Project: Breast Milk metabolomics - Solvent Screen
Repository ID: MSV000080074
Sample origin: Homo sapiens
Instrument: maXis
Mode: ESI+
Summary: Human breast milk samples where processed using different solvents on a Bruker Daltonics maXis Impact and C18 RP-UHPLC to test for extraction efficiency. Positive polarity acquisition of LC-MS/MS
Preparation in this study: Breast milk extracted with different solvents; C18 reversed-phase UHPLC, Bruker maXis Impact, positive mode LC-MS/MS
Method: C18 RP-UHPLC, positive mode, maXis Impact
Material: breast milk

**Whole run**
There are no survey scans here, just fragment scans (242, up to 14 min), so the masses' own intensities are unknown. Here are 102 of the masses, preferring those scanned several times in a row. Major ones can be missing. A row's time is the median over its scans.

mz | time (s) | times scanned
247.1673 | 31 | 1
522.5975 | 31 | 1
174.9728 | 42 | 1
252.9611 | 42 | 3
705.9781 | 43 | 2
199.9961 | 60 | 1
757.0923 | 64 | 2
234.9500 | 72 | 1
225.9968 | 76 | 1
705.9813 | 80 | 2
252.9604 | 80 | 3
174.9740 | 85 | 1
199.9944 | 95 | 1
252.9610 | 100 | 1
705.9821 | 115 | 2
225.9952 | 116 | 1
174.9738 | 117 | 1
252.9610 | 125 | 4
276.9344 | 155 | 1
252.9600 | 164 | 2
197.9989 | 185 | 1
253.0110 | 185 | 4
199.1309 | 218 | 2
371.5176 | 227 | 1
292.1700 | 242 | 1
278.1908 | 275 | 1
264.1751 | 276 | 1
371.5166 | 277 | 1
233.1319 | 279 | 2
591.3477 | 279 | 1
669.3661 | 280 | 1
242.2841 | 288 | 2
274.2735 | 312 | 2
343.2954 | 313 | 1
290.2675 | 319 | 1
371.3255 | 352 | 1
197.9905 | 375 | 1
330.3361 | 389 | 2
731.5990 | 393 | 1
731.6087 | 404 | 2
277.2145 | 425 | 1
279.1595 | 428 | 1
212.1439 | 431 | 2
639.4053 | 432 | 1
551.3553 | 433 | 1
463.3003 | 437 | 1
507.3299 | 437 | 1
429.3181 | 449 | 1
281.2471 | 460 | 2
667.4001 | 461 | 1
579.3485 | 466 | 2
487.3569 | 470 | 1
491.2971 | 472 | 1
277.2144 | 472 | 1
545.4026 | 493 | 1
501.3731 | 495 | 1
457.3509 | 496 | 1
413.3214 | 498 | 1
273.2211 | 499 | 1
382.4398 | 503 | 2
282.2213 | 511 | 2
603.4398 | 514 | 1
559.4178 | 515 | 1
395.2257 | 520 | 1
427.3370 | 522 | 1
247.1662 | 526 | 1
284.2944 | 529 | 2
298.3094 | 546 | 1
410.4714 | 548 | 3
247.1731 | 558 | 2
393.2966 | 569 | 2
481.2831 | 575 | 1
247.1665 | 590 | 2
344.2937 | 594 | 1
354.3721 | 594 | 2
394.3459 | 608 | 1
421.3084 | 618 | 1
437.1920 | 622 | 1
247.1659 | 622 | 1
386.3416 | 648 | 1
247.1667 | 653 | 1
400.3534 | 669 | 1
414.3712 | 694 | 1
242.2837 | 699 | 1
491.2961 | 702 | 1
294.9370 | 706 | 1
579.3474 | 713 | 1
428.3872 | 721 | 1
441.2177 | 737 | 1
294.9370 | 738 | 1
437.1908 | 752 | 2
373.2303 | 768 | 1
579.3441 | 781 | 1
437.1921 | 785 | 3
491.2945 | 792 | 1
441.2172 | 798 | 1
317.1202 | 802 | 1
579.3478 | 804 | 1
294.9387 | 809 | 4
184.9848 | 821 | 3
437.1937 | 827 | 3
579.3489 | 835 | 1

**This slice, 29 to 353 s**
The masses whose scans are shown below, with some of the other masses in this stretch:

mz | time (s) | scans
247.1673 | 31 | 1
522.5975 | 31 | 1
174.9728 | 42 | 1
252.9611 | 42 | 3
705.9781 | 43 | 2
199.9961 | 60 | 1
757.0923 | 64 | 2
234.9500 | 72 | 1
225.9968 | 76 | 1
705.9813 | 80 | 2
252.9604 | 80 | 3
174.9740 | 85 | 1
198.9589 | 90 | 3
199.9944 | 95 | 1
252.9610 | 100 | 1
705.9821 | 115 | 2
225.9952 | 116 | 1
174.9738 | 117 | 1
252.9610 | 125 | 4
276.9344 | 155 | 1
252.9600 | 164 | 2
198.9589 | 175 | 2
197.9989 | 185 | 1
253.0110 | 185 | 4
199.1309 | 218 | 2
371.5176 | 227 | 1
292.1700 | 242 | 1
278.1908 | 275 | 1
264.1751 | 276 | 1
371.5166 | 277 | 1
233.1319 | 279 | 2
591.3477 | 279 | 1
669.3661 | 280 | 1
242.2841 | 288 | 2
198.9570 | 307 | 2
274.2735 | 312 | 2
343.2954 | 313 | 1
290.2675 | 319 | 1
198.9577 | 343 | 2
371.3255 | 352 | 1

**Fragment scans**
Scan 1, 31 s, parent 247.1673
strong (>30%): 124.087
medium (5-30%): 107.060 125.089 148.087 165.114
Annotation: Ion formula probably C12H19N6+.
Fragment ions:
- 165.114 = C8H13N4+ loss of C4H6N2
- 148.087 = C8H10N3+ loss of C4H9N3
- 124.087 = C6H10N3+ loss of C6H9N3
- 107.060 = C6H7N2+ loss of C6H12N4

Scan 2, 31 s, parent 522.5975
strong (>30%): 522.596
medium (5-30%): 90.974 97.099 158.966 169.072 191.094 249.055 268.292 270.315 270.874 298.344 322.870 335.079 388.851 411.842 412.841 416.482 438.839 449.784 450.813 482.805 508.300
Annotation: Ion formula probably C36H76N+.

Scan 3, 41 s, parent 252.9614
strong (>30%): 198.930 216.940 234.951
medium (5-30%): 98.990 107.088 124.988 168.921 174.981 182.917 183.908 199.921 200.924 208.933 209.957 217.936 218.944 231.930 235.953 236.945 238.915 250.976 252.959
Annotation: Mass differences fit H2O to 234.951, 2 H2O to 216.940, 3 H2O to 198.930.

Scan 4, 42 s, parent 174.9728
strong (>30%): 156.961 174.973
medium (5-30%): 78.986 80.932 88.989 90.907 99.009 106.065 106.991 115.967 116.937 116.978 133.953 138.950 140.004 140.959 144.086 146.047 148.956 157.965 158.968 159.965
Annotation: Unknown.

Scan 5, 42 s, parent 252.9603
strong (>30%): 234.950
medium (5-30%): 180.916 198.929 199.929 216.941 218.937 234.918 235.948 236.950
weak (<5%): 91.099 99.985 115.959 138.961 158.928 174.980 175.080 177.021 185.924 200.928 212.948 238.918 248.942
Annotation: Mass differences fit H2O to 234.950, 2 H2O to 216.941, 3 H2O to 198.929.

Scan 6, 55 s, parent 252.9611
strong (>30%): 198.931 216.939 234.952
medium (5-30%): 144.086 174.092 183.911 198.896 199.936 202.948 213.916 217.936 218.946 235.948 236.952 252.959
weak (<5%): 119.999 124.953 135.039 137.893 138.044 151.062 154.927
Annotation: Likely inorganic or metal-containing ion. A better scan would help confirm this.

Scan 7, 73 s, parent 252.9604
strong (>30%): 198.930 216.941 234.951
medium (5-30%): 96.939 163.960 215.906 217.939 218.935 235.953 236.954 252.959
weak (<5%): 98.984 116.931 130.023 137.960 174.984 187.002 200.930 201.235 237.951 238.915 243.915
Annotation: Likely inorganic or metal-containing ion.

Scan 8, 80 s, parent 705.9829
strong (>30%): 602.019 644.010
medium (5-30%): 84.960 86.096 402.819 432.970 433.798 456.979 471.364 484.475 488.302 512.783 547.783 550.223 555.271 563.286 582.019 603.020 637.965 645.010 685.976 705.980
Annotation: No confident match or formula.

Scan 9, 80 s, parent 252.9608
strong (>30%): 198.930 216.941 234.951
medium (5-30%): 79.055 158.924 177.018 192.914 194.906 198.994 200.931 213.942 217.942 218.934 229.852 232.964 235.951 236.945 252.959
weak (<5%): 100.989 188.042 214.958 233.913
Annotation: Likely inorganic or metal-containing ion.

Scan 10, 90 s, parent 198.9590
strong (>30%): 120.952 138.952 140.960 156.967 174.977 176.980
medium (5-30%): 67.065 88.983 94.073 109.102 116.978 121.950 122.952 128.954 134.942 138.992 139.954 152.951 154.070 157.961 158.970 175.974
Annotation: Mass differences fit CH2O2 + H2O to 134.942.

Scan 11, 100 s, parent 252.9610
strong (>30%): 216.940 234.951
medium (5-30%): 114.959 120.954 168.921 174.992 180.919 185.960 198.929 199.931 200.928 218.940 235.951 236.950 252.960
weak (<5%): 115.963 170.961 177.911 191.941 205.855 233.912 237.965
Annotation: Likely inorganic or metal-containing ion. A better scan would help confirm this.

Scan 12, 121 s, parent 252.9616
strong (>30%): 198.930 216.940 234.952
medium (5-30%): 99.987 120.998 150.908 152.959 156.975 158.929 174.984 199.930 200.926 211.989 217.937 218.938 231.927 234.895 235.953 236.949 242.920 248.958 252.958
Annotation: Likely inorganic or metal-containing ion. A better scan would help confirm this.

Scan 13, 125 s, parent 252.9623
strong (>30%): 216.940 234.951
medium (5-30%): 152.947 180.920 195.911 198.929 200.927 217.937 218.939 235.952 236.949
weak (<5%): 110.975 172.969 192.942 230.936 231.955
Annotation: Likely inorganic or metal-containing ion.

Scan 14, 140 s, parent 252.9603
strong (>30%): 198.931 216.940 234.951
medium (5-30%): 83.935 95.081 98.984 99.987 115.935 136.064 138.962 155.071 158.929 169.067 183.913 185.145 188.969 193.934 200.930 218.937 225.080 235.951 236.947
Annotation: Likely inorganic or metal-containing ion. A better scan would help confirm this.

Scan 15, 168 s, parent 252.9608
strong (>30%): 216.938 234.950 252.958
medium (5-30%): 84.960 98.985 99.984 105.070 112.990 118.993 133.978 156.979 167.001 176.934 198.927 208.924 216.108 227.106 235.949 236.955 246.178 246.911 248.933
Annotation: Mass differences fit H2O to 234.950. Ranked ion formulas (unconfirmed): C7H7Cl2N2O2S+ 0.09.

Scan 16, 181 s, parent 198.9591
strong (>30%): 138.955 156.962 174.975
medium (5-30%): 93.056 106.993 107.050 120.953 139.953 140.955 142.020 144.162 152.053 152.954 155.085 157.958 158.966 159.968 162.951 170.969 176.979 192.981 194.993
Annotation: Mass differences fit CH2O2 to 152.954.

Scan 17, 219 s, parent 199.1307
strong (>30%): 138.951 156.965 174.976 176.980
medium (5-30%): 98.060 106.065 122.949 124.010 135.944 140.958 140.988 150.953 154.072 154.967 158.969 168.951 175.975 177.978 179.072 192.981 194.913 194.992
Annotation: Mass differences fit C2H7N to 154.072.

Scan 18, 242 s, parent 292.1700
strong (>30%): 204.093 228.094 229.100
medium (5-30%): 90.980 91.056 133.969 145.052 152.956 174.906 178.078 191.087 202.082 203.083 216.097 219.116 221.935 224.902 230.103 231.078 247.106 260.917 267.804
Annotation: Ion formula probably C20H22NO+.
Fragment ions:
- 229.100 = C18H13+
- 219.116 = C17H15+ loss of C3H7NO
- 191.087 = C15H11+ loss of C5H11NO
Ranked candidates for C20H21NO [M+H]+:
- Cotriptyline, CN(C)CC(=O)C=C1c2ccccc2CCc2ccccc21 0.47
- other 0.53

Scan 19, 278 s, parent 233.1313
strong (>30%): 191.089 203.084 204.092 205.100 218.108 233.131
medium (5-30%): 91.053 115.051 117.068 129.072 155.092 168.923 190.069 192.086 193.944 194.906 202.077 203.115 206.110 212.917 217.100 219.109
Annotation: The ion is C18H17+. A better scan would help confirm this. Some main peaks are unassigned, so the spectrum may be mixed.

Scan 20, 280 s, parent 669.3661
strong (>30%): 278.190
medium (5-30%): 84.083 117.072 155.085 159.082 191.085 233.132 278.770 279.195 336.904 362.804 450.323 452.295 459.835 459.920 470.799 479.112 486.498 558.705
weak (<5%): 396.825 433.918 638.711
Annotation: Ion formula probably C42H50N2NaO4+. A better scan would help confirm this.
Fragment ions:
- 233.132 = C18H17+
- 191.085 = C15H11+
- 159.082 = C11H11O+
- 155.085 = C12H11+
Ranked candidates for C21H25NO2 [2M+Na]+:
- CN(C)CCCC1(OC=O)c2ccccc2CCc2ccccc21 (in silico) 0.12
- other 0.88

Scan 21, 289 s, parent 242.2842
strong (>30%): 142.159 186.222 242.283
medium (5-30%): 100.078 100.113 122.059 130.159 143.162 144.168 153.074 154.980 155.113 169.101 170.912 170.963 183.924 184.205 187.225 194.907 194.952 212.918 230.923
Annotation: The ion is C16H36N+.
Fragment ions:
- 242.283 = C16H36N+ (precursor)
- 186.222 = C12H28N+ loss of C4H8
- 184.205 = C12H26N+ loss of C4H10
- 142.159 = C9H20N+ loss of C7H16
- 130.159 = C8H20N+ loss of C8H16
- 100.113 = C6H14N+ loss of C10H22

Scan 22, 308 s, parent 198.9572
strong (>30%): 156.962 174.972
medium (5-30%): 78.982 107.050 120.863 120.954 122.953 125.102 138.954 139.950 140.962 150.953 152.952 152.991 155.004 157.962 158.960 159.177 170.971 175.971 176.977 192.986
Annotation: Mass differences fit CH2O2 to 152.952, CH4S to 150.953.

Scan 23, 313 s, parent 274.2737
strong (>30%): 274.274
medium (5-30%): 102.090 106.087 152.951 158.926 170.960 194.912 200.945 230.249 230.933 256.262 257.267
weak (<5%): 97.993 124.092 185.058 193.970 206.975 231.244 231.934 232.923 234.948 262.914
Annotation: Ion formula probably C16H36NO2+.

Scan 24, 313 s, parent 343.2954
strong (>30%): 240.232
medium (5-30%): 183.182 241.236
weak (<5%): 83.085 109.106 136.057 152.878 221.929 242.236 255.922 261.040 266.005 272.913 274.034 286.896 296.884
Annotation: The ion is C19H39N2O3+. Class: Carboxylic acids and derivatives.
Fragment ions:
- 240.232 = C15H30NO+ loss of C4H9NO2
- 83.085 = C6H11+

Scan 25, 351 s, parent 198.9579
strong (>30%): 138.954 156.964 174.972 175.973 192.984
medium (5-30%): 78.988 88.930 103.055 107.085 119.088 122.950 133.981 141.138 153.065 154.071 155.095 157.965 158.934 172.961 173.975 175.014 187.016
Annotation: Unassigned.

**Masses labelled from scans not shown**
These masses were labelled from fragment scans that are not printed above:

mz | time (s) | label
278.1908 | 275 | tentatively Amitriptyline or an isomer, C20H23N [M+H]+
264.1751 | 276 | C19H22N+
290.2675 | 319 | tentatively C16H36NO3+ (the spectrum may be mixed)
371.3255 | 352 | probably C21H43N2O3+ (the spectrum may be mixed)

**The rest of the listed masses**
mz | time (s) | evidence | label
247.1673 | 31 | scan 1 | tentatively C12H19N6+
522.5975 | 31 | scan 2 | tentatively C36H76N+
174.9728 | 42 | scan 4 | unlabelled
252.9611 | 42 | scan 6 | probably an inorganic or metal-containing ion
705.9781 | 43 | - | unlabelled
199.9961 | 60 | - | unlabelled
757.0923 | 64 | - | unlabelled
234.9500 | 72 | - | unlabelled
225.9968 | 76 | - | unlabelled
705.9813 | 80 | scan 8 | unlabelled
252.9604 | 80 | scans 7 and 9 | probably an inorganic or metal-containing ion
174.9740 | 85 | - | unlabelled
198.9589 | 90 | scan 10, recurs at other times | unlabelled (perhaps background, or a peak's tail)
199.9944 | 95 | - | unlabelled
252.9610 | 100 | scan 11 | probably an inorganic or metal-containing ion
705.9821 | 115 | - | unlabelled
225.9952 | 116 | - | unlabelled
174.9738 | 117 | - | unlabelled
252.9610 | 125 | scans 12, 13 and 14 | probably an inorganic or metal-containing ion
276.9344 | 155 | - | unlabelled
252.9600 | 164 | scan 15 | unlabelled
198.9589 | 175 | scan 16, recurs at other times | unlabelled (perhaps background, or a peak's tail)
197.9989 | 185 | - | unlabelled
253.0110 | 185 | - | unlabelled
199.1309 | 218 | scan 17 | unlabelled
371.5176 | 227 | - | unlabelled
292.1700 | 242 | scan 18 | tentatively C20H22NO+
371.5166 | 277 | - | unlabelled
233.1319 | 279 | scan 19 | probably C18H17+ (the spectrum may be mixed)
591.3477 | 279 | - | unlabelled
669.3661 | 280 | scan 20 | tentatively C42H50N2NaO4+
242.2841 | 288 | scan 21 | C16H36N+
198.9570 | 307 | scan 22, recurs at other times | unlabelled (perhaps background, or a peak's tail)
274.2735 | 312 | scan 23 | tentatively C16H36NO2+
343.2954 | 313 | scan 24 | C19H39N2O3+
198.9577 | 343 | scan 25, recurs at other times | unlabelled (perhaps background, or a peak's tail)